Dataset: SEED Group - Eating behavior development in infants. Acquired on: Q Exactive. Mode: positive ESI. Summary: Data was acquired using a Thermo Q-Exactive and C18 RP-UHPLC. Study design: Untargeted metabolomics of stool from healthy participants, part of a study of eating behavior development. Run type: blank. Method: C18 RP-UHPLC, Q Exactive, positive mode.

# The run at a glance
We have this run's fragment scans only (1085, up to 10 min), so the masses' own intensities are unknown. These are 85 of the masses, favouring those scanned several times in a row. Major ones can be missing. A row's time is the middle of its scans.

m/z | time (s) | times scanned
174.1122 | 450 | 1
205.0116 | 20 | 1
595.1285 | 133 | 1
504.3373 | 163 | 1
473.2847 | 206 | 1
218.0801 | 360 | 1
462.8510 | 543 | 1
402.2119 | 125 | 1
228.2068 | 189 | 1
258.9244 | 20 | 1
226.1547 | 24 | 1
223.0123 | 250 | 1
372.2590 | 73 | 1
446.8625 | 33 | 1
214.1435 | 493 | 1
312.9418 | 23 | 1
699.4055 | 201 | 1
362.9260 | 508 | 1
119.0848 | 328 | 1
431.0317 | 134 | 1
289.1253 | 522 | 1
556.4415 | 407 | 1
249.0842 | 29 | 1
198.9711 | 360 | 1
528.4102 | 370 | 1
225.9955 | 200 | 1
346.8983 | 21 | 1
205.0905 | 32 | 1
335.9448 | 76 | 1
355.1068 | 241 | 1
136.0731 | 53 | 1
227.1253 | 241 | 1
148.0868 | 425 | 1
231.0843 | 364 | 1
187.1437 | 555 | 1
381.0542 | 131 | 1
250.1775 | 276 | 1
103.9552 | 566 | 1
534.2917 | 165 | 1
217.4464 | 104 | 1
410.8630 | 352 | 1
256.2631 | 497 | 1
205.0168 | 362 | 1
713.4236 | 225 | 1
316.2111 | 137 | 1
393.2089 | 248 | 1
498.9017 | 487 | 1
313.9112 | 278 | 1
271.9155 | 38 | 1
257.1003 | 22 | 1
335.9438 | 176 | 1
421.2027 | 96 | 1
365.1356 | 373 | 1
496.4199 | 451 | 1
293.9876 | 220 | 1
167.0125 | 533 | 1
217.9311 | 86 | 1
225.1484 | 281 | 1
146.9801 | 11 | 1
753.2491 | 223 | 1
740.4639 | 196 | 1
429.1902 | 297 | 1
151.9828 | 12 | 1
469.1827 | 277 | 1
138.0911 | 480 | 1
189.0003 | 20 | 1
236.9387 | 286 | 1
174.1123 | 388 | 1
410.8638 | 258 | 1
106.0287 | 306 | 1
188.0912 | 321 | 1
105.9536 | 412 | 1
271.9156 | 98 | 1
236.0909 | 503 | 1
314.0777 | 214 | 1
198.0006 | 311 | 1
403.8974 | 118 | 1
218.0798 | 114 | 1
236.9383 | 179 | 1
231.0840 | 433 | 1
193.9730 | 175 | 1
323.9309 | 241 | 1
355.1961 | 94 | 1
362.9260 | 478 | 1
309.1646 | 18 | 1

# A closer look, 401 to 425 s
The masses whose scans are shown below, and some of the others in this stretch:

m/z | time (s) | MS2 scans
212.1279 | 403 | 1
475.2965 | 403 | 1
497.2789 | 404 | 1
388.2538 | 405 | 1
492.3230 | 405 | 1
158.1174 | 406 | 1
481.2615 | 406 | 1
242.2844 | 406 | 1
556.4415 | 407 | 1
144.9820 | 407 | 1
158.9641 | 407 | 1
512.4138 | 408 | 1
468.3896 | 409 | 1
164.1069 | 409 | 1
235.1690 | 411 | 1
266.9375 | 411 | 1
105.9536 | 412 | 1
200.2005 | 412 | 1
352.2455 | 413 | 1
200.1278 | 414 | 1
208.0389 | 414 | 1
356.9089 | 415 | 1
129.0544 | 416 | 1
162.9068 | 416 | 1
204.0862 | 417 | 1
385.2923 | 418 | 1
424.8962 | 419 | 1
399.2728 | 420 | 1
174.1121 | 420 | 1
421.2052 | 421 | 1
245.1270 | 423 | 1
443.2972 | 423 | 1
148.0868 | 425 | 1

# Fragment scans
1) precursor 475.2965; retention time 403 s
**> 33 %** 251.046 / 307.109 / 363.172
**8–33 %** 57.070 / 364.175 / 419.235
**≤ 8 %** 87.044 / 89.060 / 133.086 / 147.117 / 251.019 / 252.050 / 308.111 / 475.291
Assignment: Likely formula C28H43O4P ([M+H]+, ion C28H44O4P+). Confidence 0.91.
Fragment ions: 419.235: C24H36O4P+ (loss of C4H8); 363.172: C20H28O4P+ (loss of C8H16); 307.109: C16H20O4P+ (loss of C12H24); 251.046: C12H12O4P+; 57.070: C4H9+
Possible structures for C28H43O4P [M+H]+ (probability): 0.30 bis(2,4-ditert-butylphenyl) hydrogen phosphate, CC(C)(C)c1ccc(OP(=O)(O)Oc2ccc(C(C)(C)C)cc2C(C)(C)C)c(C(C)(C)C)c1; 0.04 bis(3,5-ditert-butylphenyl) hydrogen phosphate, CC(C)(C)c1cc(OP(=O)(O)Oc2cc(C(C)(C)C)cc(C(C)(C)C)c2)cc(C(C)(C)C)c1; 0.04 CC(C)(C)CC(C)(C)c1ccc(OP(=O)(O)Oc2ccc(C(C)(C)CC(C)(C)C)cc2)cc1; 0.03 bis(2,6-ditert-butylphenyl) hydrogen phosphate, CC(C)(C)c1cccc(C(C)(C)C)c1OP(=O)(O)Oc1c(C(C)(C)C)cccc1C(C)(C)C; 0.59 none of these

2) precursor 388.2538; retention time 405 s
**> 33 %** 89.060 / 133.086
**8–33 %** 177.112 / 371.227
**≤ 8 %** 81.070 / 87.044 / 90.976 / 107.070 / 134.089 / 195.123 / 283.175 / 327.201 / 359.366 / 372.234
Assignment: [M+NH4]+ of C16H34O9: Octaethylene glycol, OCCOCCOCCOCCOCCOCCOCCOCCO. Confidence 0.90.
Fragment ions: 371.227: C16H35O9+ (loss of NH3); 283.175: C12H27O7+ (*OCCOCCOCCOCCOCCOCCO); 177.112: C8H17O4+ (*CCOCCOCCOCCO); 133.086: C6H13O3+ (*CCOCCOCCO); 89.060: C4H9O2+ (*CCOCCO)
Possible structures for C16H34O9 [M+NH4]+ (probability): 0.90 Octaethylene glycol, OCCOCCOCCOCCOCCOCCOCCOCCO; 0.10 none of these

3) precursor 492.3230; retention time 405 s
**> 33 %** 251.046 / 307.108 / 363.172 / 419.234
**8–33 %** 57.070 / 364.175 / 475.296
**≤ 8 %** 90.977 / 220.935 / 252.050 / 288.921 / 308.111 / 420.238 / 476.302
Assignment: Elutes with scan 1, and the two masses fit one molecule, C28H43O4P, as [M+H]+ there and [M+NH4]+ here. [M+NH4]+ of C28H43O4P; best candidate, uncertain: bis(2,4-ditert-butylphenyl) hydrogen phosphate, CC(C)(C)c1ccc(OP(=O)(O)Oc2ccc(C(C)(C)C)cc2C(C)(C)C)c(C(C)(C)C)c1. Confidence 0.64.
Fragment ions: 475.296: C28H44O4P+ (loss of NH3); 419.234: C24H36O4P+ (loss of C4H11N); 363.172: C20H28O4P+ (loss of C8H19N); 307.108: C16H20O4P+ (loss of C12H27N); 251.046: C12H12O4P+; 57.070: C4H9+
Possible structures for C28H43O4P [M+NH4]+ (probability): 0.64 bis(2,4-ditert-butylphenyl) hydrogen phosphate, CC(C)(C)c1ccc(OP(=O)(O)Oc2ccc(C(C)(C)C)cc2C(C)(C)C)c(C(C)(C)C)c1; 0.04 bis(2,6-ditert-butylphenyl) hydrogen phosphate, CC(C)(C)c1cccc(C(C)(C)C)c1OP(=O)(O)Oc1c(C(C)(C)C)cccc1C(C)(C)C; 0.03 bis(3,5-ditert-butylphenyl) hydrogen phosphate, CC(C)(C)c1cc(OP(=O)(O)Oc2cc(C(C)(C)C)cc(C(C)(C)C)c2)cc(C(C)(C)C)c1; 0.29 none of these

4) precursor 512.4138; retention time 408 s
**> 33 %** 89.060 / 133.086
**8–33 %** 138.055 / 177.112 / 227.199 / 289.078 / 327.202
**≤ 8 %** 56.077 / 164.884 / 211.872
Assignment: Likely formula C26H54O8 ([M+NH4]+, ion C26H58NO8+). Confidence 0.94.
Fragment ions: 327.202: C14H31O8+ (loss of C12H27N); 177.112: C8H17O4+; 133.086: C6H13O3+; 89.060: C4H9O2+

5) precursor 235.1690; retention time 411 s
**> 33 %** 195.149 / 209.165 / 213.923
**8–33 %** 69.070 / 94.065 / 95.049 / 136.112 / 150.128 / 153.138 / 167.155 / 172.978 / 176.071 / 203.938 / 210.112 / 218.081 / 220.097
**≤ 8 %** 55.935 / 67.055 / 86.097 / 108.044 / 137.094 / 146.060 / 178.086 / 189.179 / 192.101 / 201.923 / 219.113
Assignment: Small ions: 95.049 C6H7O+, 86.097 C5H12N+, 69.070 C5H9+, 67.055 C5H7+.

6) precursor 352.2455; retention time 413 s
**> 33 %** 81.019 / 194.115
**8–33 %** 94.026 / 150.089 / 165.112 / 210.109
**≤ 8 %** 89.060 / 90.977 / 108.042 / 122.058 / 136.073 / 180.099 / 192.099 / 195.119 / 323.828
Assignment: Likely formula C18H35NO4 ([M+Na]+, ion C18H35NNaO4+). Confidence 0.78.
Fragment ions: 210.109: C9H17NNaO3+ (loss of C9H18O); 194.115: C9H17NNaO2+ (loss of C9H18O2); 180.099: C8H15NNaO2+ (loss of C10H20O2); 165.112: C7H17O4+ (loss of C11H18NNa); 150.089: C7H13NNaO+; 136.073: C6H11NNaO+; 122.058: C5H9NNaO+; 108.042: C4H7NNaO+; 94.026: C3H5NNaO+
Possible structures for C18H35NO4 [M+Na]+ (probability): 0.19 CCCCCCCCC1OOC(CCCCCCCC(N)=O)O1 (in silico); 0.81 none of these

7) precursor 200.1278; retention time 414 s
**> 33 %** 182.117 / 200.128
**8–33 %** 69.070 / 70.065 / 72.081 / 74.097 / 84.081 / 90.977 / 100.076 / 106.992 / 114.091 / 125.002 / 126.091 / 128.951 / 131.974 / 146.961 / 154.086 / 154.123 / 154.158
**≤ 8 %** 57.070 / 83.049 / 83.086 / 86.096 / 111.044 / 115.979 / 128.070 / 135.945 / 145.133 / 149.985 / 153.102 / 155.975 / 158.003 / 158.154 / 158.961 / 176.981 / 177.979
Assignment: Composition C10H18NO3+; not identified further. Confidence 0.99.
Fragment ions: 200.128: C10H18NO3+ (precursor); 182.117: C10H16NO2+ (loss of H2O); 154.123: C9H16NO+ (loss of CH2O2); 154.086: C8H12NO2+ (loss of C2H6O); 128.070: C6H10NO2+ (loss of C4H8O); 126.091: C7H12NO+ (loss of C3H6O2); 114.091: C6H12NO+ (loss of C4H6O2); 111.044: C6H7O2+ (loss of C4H11NO); 100.076: C5H10NO+ (loss of C5H8O2); 86.096: C5H12N+ (loss of C5H6O3); 84.081: C5H10N+ (loss of C5H8O3); 83.086: C6H11+ (loss of C4H7NO3); 83.049: C5H7O+ (loss of C5H11NO2); 74.097: C4H12N+ (loss of C6H6O3); 72.081: C4H10N+ (loss of C6H8O3); 70.065: C4H8N+ (loss of C6H10O3); 69.070: C5H9+ (loss of C5H9NO3); 57.070: C4H9+ (loss of C6H9NO3)

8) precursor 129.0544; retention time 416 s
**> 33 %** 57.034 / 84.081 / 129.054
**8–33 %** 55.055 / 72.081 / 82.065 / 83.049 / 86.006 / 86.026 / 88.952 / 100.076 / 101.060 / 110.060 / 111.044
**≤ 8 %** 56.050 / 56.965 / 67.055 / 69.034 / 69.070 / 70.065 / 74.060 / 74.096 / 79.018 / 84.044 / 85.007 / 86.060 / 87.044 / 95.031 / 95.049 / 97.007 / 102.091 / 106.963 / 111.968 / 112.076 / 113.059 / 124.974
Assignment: Mass differences fit H2O to 111.044, CO to 101.060, CH2O2 to 83.049. Small ions: 113.059 C6H9O2+, 111.044 C6H7O2+, 101.060 C5H9O2+, 84.044 C4H6NO+, 83.049 C5H7O+, 67.055 C5H7+, 57.034 C3H5O+, 55.055 C4H7+.

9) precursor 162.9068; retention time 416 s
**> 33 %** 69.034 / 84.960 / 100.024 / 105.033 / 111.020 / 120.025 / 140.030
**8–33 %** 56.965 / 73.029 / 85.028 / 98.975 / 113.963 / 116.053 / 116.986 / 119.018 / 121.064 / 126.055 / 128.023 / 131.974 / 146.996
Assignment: No annotation.

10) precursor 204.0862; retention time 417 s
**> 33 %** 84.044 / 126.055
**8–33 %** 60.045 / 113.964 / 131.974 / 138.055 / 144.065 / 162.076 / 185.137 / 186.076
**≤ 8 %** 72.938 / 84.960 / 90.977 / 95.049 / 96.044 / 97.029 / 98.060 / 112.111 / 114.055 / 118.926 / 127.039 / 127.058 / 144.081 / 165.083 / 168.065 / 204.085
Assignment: [M+H-H2O]+ of C8H15NO6; probably N-acetylglucosamine, CC(=O)NC1C(O)OC(CO)C(O)C1O or a near isomer. Confidence 0.75.
Fragment ions: 204.085: C8H14NO5+ (precursor); 186.076: C8H12NO4+ (loss of H2O); 162.076: C6H12NO4+ (loss of C2H2O); 144.065: C6H10NO3+ (loss of C2H4O2); 138.055: C7H8NO2+; 126.055: C6H8NO2+ (loss of C2H6O3); 84.044: C4H6NO+ (loss of C4H8O4); 60.045: C2H6NO+ (loss of C6H8O4)
Possible structures for C8H15NO6 [M+H-H2O]+ (probability): 0.26 N-acetylglucosamine, CC(=O)NC1C(O)OC(CO)C(O)C1O; 0.05 N-Acetyl-D-Mannosamine, CC(=O)NC(C=O)C(O)C(O)C(O)CO; 0.69 none of these

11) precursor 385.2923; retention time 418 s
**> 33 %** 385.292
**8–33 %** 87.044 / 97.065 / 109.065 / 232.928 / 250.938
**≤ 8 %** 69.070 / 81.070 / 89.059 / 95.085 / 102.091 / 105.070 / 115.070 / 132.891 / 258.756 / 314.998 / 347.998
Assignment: Composition C20H42NaO5+; not identified further. This ion alone may not settle the call. Confidence 0.97.
Fragment ions: 385.292: C20H42NaO5+ (precursor); 109.065: C7H9O+; 105.070: C8H9+; 97.065: C6H9O+; 95.085: C7H11+; 87.044: C4H7O2+; 81.070: C6H9+; 69.070: C5H9+

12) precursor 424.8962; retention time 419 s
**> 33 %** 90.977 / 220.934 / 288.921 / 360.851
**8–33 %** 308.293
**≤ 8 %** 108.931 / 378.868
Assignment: Reads as inorganic or metal-containing ion. Confidence 0.80.

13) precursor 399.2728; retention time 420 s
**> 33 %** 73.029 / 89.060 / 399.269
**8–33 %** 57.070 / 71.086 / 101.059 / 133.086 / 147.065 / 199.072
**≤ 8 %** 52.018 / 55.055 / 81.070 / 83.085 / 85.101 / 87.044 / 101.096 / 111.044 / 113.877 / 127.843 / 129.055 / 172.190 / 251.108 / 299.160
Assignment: Tentative formulas, best first: C22H39O6+ 0.36. Small ions: 133.086 C6H13O3+, 129.055 C6H9O3+, 111.044 C6H7O2+, 101.096 C6H13O+, 101.059 C5H9O2+, 89.060 C4H9O2+, 87.044 C4H7O2+, 85.101 C6H13+, 83.085 C6H11+, 81.070 C6H9+, 73.029 C3H5O2+, 71.086 C5H11+, 57.070 C4H9+, 55.055 C4H7+, 52.018 C3H2N+.

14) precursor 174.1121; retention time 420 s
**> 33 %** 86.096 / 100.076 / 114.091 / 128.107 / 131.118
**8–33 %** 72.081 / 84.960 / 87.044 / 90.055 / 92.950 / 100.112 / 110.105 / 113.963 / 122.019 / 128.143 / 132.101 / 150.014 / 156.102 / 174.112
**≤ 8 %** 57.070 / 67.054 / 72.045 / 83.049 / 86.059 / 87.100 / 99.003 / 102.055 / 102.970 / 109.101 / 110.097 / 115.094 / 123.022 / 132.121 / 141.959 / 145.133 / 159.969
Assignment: Likely formula C8H15NO3 ([M+H]+, ion C8H16NO3+). Confidence 0.98.
Fragment ions: 174.112: C8H16NO3+ (precursor); 156.102: C8H14NO2+ (loss of H2O); 132.101: C6H14NO2+ (loss of C2H2O); 128.107: C7H14NO+ (loss of CH2O2); 114.091: C6H12NO+ (loss of C2H4O2); 110.097: C7H12N+ (loss of CH2O2 + H2O); 102.055: C4H8NO2+ (loss of C4H8O); 100.112: C6H14N+ (loss of C2H2O3); 100.076: C5H10NO+ (loss of C3H6O2); 90.055: C3H8NO2+ (loss of C5H8O); 87.044: C4H7O2+ (loss of C4H9NO); 86.096: C5H12N+ (loss of C3H4O3); 86.059: C4H8NO+ (loss of C4H8O2); 83.049: C5H7O+ (loss of C3H9NO2); 72.081: C4H10N+ (loss of C4H6O3); 72.045: C3H6NO+ (loss of C5H10O2); 67.054: C5H7+ (loss of C3H9NO3); 57.070: C4H9+ (loss of C4H7NO3)
Possible structures for C8H15NO3 [M+H]+ (probability): 0.21 N-acetyl-l-leucine, CC(=O)NC(CC(C)C)C(=O)O; 0.04 N-Acetyl-allo-isoleucine, CCC(C)C(NC(C)=O)C(=O)O; 0.75 none of these

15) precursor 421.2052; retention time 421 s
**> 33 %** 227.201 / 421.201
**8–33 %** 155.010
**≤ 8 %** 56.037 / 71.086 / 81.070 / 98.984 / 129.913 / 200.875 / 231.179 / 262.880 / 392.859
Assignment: Tentative formulas, best first: C18H30N4NaO6+ 0.08. Small ions: 81.070 C6H9+, 71.086 C5H11+.

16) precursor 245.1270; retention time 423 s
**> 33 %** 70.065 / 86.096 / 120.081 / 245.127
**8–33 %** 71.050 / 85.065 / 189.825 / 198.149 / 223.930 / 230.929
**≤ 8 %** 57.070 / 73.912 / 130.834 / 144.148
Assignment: [M+H]+ of C14H16N2O2; a weak lead is cyclo(L-Phe-D-Pro), O=C1NC(Cc2ccccc2)C(=O)N2CCCC12 or something close to it. A better scan would help confirm this. Confidence 0.67.
Fragment ions: 245.127: C14H17N2O2+ (precursor); 120.081: C8H10N+ (loss of C6H7NO2); 86.096: C5H12N+ (loss of C9H5NO2); 85.065: C5H9O+ (loss of C9H8N2O); 71.050: C4H7O+ (loss of C10H10N2O); 70.065: C4H8N+ (loss of C10H9NO2); 57.070: C4H9+ (loss of C10H8N2O2)

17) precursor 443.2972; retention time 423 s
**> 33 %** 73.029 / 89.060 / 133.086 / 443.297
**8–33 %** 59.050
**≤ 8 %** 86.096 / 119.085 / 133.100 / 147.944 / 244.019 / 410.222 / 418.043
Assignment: Tentative composition C22H44NaO7+. This ion alone may not settle the call. Confidence 0.73.
Fragment ions: 443.297: C22H44NaO7+ (precursor); 133.086: C6H13O3+; 119.085: C9H11+; 89.060: C4H9O2+; 73.029: C3H5O2+; 59.050: C3H7O+

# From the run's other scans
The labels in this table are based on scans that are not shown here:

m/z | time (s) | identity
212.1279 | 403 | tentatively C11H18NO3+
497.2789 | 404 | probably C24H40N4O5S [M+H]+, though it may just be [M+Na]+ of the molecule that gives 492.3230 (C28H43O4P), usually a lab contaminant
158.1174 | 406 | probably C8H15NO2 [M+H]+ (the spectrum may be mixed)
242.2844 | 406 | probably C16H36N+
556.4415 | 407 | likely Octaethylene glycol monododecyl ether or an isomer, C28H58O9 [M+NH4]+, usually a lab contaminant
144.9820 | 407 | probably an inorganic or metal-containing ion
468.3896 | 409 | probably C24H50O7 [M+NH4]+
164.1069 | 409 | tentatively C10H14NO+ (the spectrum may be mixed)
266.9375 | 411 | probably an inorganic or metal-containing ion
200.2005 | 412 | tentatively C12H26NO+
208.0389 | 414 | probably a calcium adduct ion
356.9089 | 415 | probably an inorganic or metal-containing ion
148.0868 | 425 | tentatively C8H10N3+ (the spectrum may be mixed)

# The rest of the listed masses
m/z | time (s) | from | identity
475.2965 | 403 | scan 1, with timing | probably [M+H]+ of the molecule that gives 492.3230 (C28H43O4P), usually a lab contaminant
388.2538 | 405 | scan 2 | Octaethylene glycol, C16H34O9 [M+NH4]+, usually a lab contaminant
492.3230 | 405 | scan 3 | tentatively bis(2,4-ditert-butylphenyl) hydrogen phosphate, C28H43O4P [M+NH4]+, usually a lab contaminant
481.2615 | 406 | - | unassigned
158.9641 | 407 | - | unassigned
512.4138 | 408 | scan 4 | probably C26H54O8 [M+NH4]+
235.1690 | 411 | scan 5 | unassigned
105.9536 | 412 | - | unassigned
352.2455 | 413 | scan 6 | probably C18H35NO4 [M+Na]+
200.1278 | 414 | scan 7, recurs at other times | C10H18NO3+ (perhaps background, or a peak's tail)
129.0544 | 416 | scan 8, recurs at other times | unassigned (perhaps background, or a peak's tail)
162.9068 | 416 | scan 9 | unassigned
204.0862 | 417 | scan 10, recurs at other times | likely N-acetylglucosamine or an isomer, C8H15NO6 [M+H-H2O]+ (perhaps background, or a peak's tail)
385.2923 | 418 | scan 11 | probably C20H42NaO5+
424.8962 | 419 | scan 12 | probably an inorganic or metal-containing ion
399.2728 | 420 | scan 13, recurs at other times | unassigned (perhaps background, or a peak's tail)
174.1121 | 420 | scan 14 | probably C8H15NO3 [M+H]+
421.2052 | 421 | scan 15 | unassigned
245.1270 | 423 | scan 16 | tentatively cyclo(L-Phe-D-Pro) or an isomer, C14H16N2O2 [M+H]+
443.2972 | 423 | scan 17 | tentatively C22H44NaO7+

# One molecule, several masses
- At 405 s, 2 masses probably come from one molecule, tentatively bis(2,4-ditert-butylphenyl) hydrogen phosphate (C28H43O4P), usually a lab contaminant: 492.3230 [M+NH4]+ and 475.2965 [M+H]+.